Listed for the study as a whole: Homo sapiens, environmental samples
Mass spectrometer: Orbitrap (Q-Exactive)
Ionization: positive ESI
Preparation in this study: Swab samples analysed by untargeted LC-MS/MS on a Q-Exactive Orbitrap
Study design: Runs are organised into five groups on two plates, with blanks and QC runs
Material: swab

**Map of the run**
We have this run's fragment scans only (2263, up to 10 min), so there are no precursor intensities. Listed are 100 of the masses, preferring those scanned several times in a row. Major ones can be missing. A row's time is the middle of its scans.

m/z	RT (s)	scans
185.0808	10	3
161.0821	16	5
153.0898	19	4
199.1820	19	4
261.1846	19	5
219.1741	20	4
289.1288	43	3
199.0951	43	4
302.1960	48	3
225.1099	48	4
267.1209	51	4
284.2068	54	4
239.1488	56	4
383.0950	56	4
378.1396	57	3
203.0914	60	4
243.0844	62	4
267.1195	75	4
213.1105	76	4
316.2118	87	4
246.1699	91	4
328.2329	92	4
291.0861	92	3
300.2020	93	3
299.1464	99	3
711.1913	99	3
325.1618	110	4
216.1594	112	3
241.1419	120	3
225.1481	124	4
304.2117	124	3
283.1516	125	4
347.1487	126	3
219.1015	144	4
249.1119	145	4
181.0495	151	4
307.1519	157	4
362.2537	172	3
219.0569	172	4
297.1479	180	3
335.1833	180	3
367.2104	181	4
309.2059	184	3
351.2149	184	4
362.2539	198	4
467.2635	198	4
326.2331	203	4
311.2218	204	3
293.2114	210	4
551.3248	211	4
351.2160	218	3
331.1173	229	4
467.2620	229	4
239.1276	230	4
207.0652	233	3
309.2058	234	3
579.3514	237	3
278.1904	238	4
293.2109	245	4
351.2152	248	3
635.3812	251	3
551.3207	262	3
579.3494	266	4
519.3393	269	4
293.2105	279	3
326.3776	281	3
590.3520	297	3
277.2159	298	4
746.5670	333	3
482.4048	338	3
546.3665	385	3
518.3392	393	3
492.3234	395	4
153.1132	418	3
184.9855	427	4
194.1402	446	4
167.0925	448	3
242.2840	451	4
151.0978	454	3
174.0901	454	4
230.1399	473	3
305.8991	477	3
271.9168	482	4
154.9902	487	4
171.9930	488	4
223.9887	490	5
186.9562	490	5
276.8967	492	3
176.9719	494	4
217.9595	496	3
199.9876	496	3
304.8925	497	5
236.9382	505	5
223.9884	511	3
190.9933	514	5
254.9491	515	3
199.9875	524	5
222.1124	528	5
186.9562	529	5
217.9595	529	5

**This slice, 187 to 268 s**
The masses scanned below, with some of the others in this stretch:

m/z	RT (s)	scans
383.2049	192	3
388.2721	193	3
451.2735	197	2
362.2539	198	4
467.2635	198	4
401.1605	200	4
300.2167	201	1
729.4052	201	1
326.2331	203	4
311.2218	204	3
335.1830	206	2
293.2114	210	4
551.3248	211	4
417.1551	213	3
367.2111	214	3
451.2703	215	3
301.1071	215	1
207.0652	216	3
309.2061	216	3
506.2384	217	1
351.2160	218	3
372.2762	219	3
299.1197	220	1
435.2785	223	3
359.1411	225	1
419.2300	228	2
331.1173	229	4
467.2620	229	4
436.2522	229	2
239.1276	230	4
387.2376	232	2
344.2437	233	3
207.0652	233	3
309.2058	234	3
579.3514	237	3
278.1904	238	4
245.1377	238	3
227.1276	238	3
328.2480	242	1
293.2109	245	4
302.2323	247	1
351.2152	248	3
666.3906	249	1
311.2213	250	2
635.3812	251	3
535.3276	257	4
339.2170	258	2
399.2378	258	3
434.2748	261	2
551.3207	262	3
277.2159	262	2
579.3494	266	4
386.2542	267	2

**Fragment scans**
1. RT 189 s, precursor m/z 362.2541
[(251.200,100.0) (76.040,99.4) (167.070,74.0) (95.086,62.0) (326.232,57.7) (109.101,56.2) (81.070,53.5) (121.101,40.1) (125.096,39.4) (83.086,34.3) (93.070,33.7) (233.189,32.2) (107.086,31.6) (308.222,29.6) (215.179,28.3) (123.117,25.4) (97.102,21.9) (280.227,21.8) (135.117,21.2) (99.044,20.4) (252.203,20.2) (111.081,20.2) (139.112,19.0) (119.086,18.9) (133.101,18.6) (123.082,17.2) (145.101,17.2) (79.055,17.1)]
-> Likely formula C18H35NO6 ([M+H]+, ion C18H36NO6+). Confidence 0.86. Likely class: Carboxylic acids and derivatives. This scan alone may not settle the call.
Possible structures for C18H35NO6 [M+H]+ (probability):
  O=C(O)CNC(=O)CCCCCCCC(O)C(O)CCCCCCO (in silico) 0.15
  other 0.85
Peaks:
  76.040 C2H6NO2+
  79.055 C6H7+
  81.070 C6H9+
  83.086 C6H11+
  93.070 C7H9+
  95.086 C7H11+
  97.102 C7H13+
  99.044 C5H7O2+
  107.086 C8H11+
  109.101 C8H13+
  111.081 C7H11O+
  119.086 C9H11+
  121.101 C9H13+
  123.117 C9H15+
  133.101 C10H13+
  135.117 C10H15+
  139.112 C9H15O+
  145.101 C11H13+
  167.070 C9H11O3+
  215.179 C16H23+
  233.189 C16H25O+
  251.200 C16H27O2+
  280.227 C17H30NO2+
  308.222 C18H30NO3+ (3 H2O lost)
  326.232 C18H32NO4+ (2 H2O lost)

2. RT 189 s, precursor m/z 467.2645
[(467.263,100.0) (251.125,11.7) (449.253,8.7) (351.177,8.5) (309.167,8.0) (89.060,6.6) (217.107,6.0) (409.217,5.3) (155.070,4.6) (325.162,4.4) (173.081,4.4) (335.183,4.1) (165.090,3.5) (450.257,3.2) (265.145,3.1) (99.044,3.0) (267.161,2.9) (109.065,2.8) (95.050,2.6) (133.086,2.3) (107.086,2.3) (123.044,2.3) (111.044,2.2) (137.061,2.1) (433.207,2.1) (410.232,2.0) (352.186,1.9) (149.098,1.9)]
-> Fragments with one fitting formula: 155.070 C8H11O3+, 133.086 C6H13O3+, 123.044 C7H7O2+, 111.044 C6H7O2+, 109.065 C7H9O+, 107.086 C8H11+, 99.044 C5H7O2+, 95.050 C6H7O+, 89.060 C4H9O2+. Possible markers: 133.086 (polyethylene glycol unit), 89.060 (polyethylene glycol unit). No confident formula. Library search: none.

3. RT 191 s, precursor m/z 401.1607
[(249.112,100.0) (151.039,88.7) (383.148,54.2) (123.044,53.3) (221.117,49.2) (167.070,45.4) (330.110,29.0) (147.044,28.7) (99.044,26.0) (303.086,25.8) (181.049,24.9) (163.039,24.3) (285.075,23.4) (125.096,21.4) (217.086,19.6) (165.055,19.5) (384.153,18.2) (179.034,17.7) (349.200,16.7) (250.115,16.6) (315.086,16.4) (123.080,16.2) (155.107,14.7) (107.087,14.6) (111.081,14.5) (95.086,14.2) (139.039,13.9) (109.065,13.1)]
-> Tentative composition C22H25O7+. This scan alone may not settle the call. Confidence 0.70.
Peaks:
  95.086 C7H11+
  99.044 C5H7O2+
  109.065 C7H9O+
  111.081 C7H11O+
  123.044 C7H7O2+
  139.039 C7H7O3+
  147.044 C9H7O2+
  151.039 C8H7O3+
  155.107 C9H15O2+
  163.039 C9H7O3+
  165.055 C9H9O3+
  167.070 C9H11O3+
  179.034 C9H7O4+
  181.049 C9H9O4+
  217.086 C13H13O3+
  221.117 C13H17O3+
  249.112 C14H17O4+
  285.075 C16H13O5+
  303.086 C16H15O6+ (C6H10O lost)
  315.086 C17H15O6+ (C5H10O lost)
  330.110 C18H18O6+•
  383.148 C22H23O6+ (H2O lost)

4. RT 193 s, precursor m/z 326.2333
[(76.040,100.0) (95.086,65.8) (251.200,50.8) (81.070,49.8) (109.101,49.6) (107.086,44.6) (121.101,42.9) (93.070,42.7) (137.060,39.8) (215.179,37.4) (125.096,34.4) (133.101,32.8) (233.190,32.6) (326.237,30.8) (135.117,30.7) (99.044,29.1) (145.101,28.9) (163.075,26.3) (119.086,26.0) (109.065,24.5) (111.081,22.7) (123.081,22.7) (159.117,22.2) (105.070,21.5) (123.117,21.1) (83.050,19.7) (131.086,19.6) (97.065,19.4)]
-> Comes out with scan 1, and the two masses fit one molecule, C18H35NO6, as [M+H]+ there and [M+H-2H2O]+ here. So this ion is probably C18H32NO4+.
Peaks:
  76.040 C2H6NO2+
  81.070 C6H9+
  83.050 C5H7O+
  93.070 C7H9+
  95.086 C7H11+
  97.065 C6H9O+
  99.044 C5H7O2+
  105.070 C8H9+
  107.086 C8H11+
  109.065 C7H9O+
  109.101 C8H13+
  111.081 C7H11O+
  119.086 C9H11+
  121.101 C9H13+
  123.117 C9H15+
  131.086 C10H11+
  133.101 C10H13+
  135.117 C10H15+
  137.060 C8H9O2+
  145.101 C11H13+
  159.117 C12H15+
  163.075 C10H11O2+
  215.179 C16H23+
  233.190 C16H25O+ (C2H7NO3 lost)
  251.200 C16H27O2+ (C2H5NO2 lost)

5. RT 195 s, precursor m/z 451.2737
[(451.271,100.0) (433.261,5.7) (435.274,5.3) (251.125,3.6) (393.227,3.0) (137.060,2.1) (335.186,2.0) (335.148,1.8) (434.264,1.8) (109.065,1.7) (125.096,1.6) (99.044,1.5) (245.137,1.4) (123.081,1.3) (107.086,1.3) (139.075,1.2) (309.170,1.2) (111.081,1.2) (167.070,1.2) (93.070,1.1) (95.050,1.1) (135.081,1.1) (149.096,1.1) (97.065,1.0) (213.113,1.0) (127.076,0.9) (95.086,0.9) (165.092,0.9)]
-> Fragments with one fitting formula: 165.092 C10H13O2+, 149.096 C10H13O+, 135.081 C9H11O+, 111.081 C7H11O+, 109.065 C7H9O+, 107.086 C8H11+, 99.044 C5H7O2+, 97.065 C6H9O+, 95.050 C6H7O+, 93.070 C7H9+. No confident formula. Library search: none.

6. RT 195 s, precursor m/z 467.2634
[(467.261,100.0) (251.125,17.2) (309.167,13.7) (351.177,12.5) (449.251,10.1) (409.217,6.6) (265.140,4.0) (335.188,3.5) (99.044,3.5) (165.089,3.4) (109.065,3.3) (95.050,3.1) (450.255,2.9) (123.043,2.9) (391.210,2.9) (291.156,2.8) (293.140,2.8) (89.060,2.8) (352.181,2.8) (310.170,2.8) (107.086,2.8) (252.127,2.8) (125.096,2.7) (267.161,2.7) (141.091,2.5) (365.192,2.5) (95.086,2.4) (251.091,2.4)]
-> Tentative composition C23H40NaO8+. This scan alone may not settle the call. Confidence 0.50.
Peaks:
  89.060 C4H9O2+
  95.050 C6H7O+
  95.086 C7H11+
  99.044 C5H7O2+
  107.086 C8H11+
  109.065 C7H9O+
  123.043 C5H8NaO2+
  141.091 C8H13O2+
  165.089 C8H14NaO2+
  251.091 C13H15O5+
  251.125 C12H20NaO4+
  265.140 C13H22NaO4+
  291.156 C15H24NaO4+
  309.167 C15H26NaO5+
  351.177 C17H28NaO6+
  391.210 C20H32NaO6+ (C3H8O2 lost)
  449.251 C23H38NaO7+ (H2O lost)
  467.261 C23H40NaO8+ (precursor)

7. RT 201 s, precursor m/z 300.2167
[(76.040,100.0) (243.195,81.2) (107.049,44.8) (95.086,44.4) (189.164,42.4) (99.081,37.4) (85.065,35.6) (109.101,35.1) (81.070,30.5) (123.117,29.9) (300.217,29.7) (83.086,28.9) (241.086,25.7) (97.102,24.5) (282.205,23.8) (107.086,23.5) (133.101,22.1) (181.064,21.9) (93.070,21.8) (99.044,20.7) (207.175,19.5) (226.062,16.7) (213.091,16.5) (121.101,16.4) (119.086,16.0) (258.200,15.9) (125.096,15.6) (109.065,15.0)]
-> The ion is C16H30NO4+. Confidence 1.00. Likely class: Carboxylic acids and derivatives.
Peaks:
  76.040 C2H6NO2+
  81.070 C6H9+
  83.086 C6H11+
  85.065 C5H9O+
  93.070 C7H9+
  95.086 C7H11+
  97.102 C7H13+
  99.044 C5H7O2+
  99.081 C6H11O+
  107.049 C7H7O+
  107.086 C8H11+
  109.065 C7H9O+
  109.101 C8H13+
  119.086 C9H11+
  121.101 C9H13+
  123.117 C9H15+
  133.101 C10H13+
  189.164 C14H21+
  207.175 C14H23O+ (C2H7NO3 lost)
  243.195 C14H27O3+ (C2H3NO lost)
  282.205 C16H28NO3+ (H2O lost)
  300.217 C16H30NO4+ (precursor)

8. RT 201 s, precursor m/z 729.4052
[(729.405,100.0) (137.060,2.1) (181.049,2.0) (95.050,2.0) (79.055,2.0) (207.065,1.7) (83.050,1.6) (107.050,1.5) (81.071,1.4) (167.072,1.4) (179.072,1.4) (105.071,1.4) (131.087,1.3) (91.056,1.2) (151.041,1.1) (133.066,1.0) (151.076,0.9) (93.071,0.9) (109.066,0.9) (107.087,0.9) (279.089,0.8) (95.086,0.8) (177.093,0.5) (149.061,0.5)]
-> Fragments with one fitting formula: 95.086 C7H11+, 95.050 C6H7O+, 83.050 C5H7O+, 79.055 C6H7+. No confident formula. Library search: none.

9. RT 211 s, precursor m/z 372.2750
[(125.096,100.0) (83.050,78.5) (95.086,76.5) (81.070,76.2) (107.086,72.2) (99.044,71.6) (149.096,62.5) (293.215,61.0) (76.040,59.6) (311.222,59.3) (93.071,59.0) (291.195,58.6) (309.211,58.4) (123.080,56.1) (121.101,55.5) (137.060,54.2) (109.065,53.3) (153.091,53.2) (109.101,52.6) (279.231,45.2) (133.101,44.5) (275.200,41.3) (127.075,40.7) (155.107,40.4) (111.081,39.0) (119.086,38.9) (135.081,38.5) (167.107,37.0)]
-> Tentative composition C20H38NO5+. Confidence 0.72.
Peaks:
  76.040 C2H6NO2+
  81.070 C6H9+
  83.050 C5H7O+
  93.071 C7H9+
  95.086 C7H11+
  99.044 C5H7O2+
  107.086 C8H11+
  109.065 C7H9O+
  109.101 C8H13+
  111.081 C7H11O+
  119.086 C9H11+
  121.101 C9H13+
  127.075 C7H11O2+
  133.101 C10H13+
  135.081 C9H11O+
  137.060 C8H9O2+
  149.096 C10H13O+
  153.091 C9H13O2+
  155.107 C9H15O2+
  167.107 C10H15O2+
  275.200 C18H27O2+
  279.231 C18H31O2+ (C2H7NO3 lost)
  291.195 C18H27O3+
  311.222 C18H31O4+ (C2H7NO lost)

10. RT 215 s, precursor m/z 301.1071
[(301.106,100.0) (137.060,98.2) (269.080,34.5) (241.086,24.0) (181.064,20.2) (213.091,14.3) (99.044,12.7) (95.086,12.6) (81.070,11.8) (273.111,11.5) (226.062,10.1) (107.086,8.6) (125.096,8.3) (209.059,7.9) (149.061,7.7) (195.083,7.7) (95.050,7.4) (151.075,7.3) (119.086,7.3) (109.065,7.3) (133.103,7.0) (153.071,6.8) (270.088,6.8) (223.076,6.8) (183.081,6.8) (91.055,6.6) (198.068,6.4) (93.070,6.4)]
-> Tentative composition C17H17O5+. Confidence 0.80.
Possible structures for C17H16O5 [M+H]+ (probability):
  2,3-bis(4-hydroxy-3-methoxyphenyl)prop-2-enal, COc1cc(C=C(C=O)c2ccc(O)c(OC)c2)ccc1O 0.08
  COc1cc(C=Cc2cc(C=O)c(O)c(OC)c2)ccc1O 0.04
  other 0.88
Peaks:
  81.070 C6H9+
  91.055 C7H7+
  93.070 C7H9+
  95.050 C6H7O+
  95.086 C7H11+
  99.044 C5H7O2+
  107.086 C8H11+
  109.065 C7H9O+
  119.086 C9H11+
  137.060 C8H9O2+
  151.075 C9H11O2+
  181.064 C13H9O+
  183.081 C13H11O+
  209.059 C14H9O2+ (C3H8O3 lost)
  213.091 C14H13O2+ (C3H4O3 lost)
  223.076 C15H11O2+ (C2H6O3 lost)
  226.062 C14H10O3+•
  241.086 C15H13O3+ (C2H4O2 lost)
  269.080 C16H13O4+ (CH4O lost)
  273.111 C16H17O4+ (CO lost)
  301.106 C17H17O5+ (precursor)

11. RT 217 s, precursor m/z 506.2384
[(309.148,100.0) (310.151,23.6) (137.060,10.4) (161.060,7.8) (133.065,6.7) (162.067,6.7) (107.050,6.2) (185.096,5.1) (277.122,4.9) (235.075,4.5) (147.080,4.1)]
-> Likely formula C26H32O9 ([M+NH4]+, ion C26H36NO9+). Confidence 0.97.
Peaks:
  107.050 C7H7O+
  133.065 C9H9O+
  137.060 C8H9O2+
  147.080 C10H11O+
  161.060 C10H9O2+
  185.096 C13H13O+
  235.075 C16H11O2+
  277.122 C19H17O2+
  309.148 C20H21O3+

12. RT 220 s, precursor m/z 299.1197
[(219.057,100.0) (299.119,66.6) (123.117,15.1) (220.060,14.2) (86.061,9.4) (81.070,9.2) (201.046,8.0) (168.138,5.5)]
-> Fragments with one fitting formula: 86.061 C4H8NO+, 81.070 C6H9+. Ranked ion formulas (unconfirmed): C18H20O2P+, score 0.39; C19H20ClO+, score 0.20. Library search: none.

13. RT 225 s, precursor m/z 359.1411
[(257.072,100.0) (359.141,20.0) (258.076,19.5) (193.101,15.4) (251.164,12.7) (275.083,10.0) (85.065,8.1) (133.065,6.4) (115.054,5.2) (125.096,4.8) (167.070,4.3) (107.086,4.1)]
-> Ranked ion formulas (unconfirmed): C20H24O4P+, score 0.53. The first would be C20H23O4P as [M+H]+. Assuming C20H24O4P+: fragments: 275.083 C15H16O3P+, 193.101 C15H13+, 133.065 C9H9O+, 115.054 C9H7+, 107.086 C8H11+, 85.065 C5H9O+. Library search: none.

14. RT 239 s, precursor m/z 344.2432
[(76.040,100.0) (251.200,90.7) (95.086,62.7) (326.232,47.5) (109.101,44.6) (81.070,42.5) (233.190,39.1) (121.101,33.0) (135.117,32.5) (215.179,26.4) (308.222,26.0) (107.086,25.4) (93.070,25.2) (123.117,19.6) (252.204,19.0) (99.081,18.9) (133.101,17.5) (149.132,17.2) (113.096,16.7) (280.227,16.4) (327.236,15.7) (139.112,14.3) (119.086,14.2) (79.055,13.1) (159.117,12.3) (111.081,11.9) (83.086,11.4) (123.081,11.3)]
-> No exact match. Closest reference: 3-hydroxyhexadecanoyl glycine, CCCCCCCCCCCCCC(O)CC(=O)NCC(=O)O ([M+H]+ 330.2639), shifted by +13.9793 (+O -H2). That gives C18H33NO5 ([M+H]+). The scaffold is a hypothesis.
Peaks:
  76.040 C2H6NO2+
  79.055 C6H7+
  81.070 C6H9+
  83.086 C6H11+
  93.070 C7H9+
  95.086 C7H11+
  99.081 C6H11O+
  107.086 C8H11+
  109.101 C8H13+
  111.081 C7H11O+
  121.101 C9H13+
  123.117 C9H15+
  135.117 C10H15+
  139.112 C9H15O+
  149.132 C11H17+
  233.190 C16H25O+
  251.200 C16H27O2+ (C2H7NO3 lost)
  280.227 C17H30NO2+ (CH2O2 + H2O lost)
  308.222 C18H30NO3+ (2 H2O lost)
  326.232 C18H32NO4+ (H2O lost)

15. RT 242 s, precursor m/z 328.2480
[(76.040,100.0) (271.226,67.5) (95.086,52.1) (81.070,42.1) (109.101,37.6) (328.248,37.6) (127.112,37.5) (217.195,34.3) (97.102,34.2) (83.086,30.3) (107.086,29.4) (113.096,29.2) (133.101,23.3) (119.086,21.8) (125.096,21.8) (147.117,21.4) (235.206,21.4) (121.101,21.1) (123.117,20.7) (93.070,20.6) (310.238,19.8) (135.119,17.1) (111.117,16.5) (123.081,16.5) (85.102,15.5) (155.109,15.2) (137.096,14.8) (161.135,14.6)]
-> The ion is C18H34NO4+. Confidence 1.00.
Peaks:
  76.040 C2H6NO2+
  81.070 C6H9+
  83.086 C6H11+
  85.102 C6H13+
  93.070 C7H9+
  95.086 C7H11+
  97.102 C7H13+
  107.086 C8H11+
  109.101 C8H13+
  111.117 C8H15+
  113.096 C7H13O+
  119.086 C9H11+
  121.101 C9H13+
  123.117 C9H15+
  127.112 C8H15O+
  133.101 C10H13+
  137.096 C9H13O+
  147.117 C11H15+
  217.195 C16H25+
  235.206 C16H27O+ (C2H7NO3 lost)
  271.226 C16H31O3+ (C2H3NO lost)
  310.238 C18H32NO3+ (H2O lost)
  328.248 C18H34NO4+ (precursor)

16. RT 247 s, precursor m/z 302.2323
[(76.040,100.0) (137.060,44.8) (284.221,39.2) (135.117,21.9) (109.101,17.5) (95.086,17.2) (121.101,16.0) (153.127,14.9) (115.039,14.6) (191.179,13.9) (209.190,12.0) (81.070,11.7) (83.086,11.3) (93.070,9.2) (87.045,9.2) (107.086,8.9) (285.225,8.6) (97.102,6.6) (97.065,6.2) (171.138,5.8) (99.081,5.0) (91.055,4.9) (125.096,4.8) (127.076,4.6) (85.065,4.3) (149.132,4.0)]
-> Likely formula C16H31NO4 ([M+H]+, ion C16H32NO4+). Confidence 0.98. Likely class: Carboxylic acids and derivatives.
Peaks:
  76.040 C2H6NO2+
  81.070 C6H9+
  83.086 C6H11+
  85.065 C5H9O+
  87.045 C4H7O2+
  91.055 C7H7+
  93.070 C7H9+
  95.086 C7H11+
  97.065 C6H9O+
  97.102 C7H13+
  99.081 C6H11O+
  107.086 C8H11+
  109.101 C8H13+
  115.039 C5H7O3+
  121.101 C9H13+
  127.076 C7H11O2+
  135.117 C10H15+
  137.060 C8H9O2+
  149.132 C11H17+
  153.127 C10H17O+
  171.138 C10H19O2+
  191.179 C14H23+
  209.190 C14H25O+ (C2H7NO3 lost)
  284.221 C16H30NO3+ (H2O lost)

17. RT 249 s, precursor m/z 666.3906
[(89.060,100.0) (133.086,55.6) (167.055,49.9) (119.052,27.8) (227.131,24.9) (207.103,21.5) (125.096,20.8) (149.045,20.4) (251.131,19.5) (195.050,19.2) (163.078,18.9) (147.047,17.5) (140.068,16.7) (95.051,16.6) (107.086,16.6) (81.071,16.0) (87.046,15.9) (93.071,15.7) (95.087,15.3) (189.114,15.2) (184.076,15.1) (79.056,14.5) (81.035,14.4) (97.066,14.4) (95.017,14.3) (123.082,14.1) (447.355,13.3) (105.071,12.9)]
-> Fragments with one fitting formula: 133.086 C6H13O3+, 107.086 C8H11+, 89.060 C4H9O2+. Possible markers: 133.086 (polyethylene glycol unit), 89.060 (polyethylene glycol unit). No confident formula. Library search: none.

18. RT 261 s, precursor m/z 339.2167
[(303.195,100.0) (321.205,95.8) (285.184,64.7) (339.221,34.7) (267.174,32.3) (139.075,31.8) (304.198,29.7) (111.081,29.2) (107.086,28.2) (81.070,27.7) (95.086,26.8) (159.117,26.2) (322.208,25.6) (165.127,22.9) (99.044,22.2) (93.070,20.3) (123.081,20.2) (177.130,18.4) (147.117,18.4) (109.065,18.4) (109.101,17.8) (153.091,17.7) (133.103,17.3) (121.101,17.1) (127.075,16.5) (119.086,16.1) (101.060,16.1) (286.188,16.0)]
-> The ion is C19H31O5+. Confidence 0.99.
Peaks:
  81.070 C6H9+
  93.070 C7H9+
  95.086 C7H11+
  99.044 C5H7O2+
  101.060 C5H9O2+
  107.086 C8H11+
  109.065 C7H9O+
  109.101 C8H13+
  111.081 C7H11O+
  119.086 C9H11+
  121.101 C9H13+
  127.075 C7H11O2+
  139.075 C8H11O2+
  147.117 C11H15+
  153.091 C9H13O2+
  159.117 C12H15+
  165.127 C11H17O+
  267.174 C19H23O+
  285.184 C19H25O2+ (3 H2O lost)
  303.195 C19H27O3+ (2 H2O lost)
  321.205 C19H29O4+ (H2O lost)

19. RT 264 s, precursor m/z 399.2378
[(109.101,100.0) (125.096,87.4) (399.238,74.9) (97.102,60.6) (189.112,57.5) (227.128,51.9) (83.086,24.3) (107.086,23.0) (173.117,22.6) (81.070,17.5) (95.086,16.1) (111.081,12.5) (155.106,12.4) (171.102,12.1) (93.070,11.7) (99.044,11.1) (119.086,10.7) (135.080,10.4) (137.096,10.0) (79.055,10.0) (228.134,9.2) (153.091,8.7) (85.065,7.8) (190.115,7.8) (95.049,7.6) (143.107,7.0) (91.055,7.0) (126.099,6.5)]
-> Likely formula C21H34O7 ([M+H]+, ion C21H35O7+). Confidence 0.72.
Peaks:
  79.055 C6H7+
  81.070 C6H9+
  83.086 C6H11+
  85.065 C5H9O+
  91.055 C7H7+
  93.070 C7H9+
  95.049 C6H7O+
  95.086 C7H11+
  97.102 C7H13+
  99.044 C5H7O2+
  107.086 C8H11+
  109.101 C8H13+
  111.081 C7H11O+
  119.086 C9H11+
  135.080 C9H11O+
  137.096 C9H13O+
  143.107 C8H15O2+
  153.091 C9H13O2+
  155.106 C9H15O2+
  171.102 C9H15O3+
  173.117 C9H17O3+
  189.112 C9H17O4+
  227.128 C12H19O4+
  399.238 C21H35O7+ (precursor)

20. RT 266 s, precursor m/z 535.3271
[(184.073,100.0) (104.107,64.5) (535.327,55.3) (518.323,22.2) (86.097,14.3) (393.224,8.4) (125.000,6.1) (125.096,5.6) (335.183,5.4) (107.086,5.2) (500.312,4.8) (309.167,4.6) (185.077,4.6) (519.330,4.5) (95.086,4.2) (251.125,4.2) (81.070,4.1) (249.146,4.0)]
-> Fragments with one fitting formula: 107.086 C8H11+, 104.107 C5H14NO+, 86.097 C5H12N+. Possible markers: 104.107 (choline). No confident formula. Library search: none.

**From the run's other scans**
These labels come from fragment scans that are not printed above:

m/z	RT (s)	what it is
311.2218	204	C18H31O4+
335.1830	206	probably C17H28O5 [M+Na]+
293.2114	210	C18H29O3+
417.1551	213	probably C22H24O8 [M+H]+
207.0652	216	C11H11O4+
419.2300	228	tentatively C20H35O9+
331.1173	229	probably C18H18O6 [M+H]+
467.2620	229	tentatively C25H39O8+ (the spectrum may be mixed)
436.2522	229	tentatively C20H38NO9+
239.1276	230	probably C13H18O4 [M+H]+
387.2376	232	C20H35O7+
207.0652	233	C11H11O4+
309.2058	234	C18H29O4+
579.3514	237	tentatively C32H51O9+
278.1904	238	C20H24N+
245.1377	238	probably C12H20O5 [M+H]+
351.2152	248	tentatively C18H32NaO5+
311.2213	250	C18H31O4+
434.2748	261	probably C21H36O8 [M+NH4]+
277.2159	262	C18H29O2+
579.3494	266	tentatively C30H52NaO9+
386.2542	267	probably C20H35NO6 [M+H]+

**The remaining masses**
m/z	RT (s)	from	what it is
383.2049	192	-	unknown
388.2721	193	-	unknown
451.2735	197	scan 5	unknown
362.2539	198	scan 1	probably C18H35NO6 [M+H]+
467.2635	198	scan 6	tentatively C23H40NaO8+
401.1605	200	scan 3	tentatively C22H25O7+
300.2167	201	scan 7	C16H30NO4+
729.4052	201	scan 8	unknown
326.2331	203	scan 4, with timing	probably [M+H-2H2O]+ of the molecule that gives 362.2539 (C18H35NO6)
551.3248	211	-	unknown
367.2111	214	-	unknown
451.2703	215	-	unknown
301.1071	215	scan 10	tentatively C17H17O5+
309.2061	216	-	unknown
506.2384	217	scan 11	probably C26H32O9 [M+NH4]+
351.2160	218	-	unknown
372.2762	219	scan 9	tentatively C20H38NO5+
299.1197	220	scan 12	unknown
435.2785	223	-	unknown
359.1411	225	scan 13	unknown
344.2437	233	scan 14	probably C18H33NO5 [M+H]+
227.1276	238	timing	probably [M+H-H2O]+ of the molecule that gives 245.1377 (C12H20O5)
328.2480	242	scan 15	C18H34NO4+
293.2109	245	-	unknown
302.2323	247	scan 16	probably C16H31NO4 [M+H]+
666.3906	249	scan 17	unknown
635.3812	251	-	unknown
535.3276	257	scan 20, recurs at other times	unknown (perhaps background, or a peak's tail)
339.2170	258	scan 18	C19H31O5+
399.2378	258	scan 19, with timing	probably [M+H-H2O]+ of the molecule that gives 434.2748 (C21H36O8)
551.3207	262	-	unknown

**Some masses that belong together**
- At 198 s, 2 masses probably come from one molecule, C18H35NO6: 362.2539 [M+H]+ and 326.2331 [M+H-2H2O]+.
- At 238 s, 2 masses probably come from one molecule, C12H20O5: 245.1377 [M+H]+ and 227.1276 [M+H-H2O]+.
- At 261 s, 2 masses probably come from one molecule, C21H36O8: 434.2748 [M+NH4]+ and 399.2378 [M+H-H2O]+.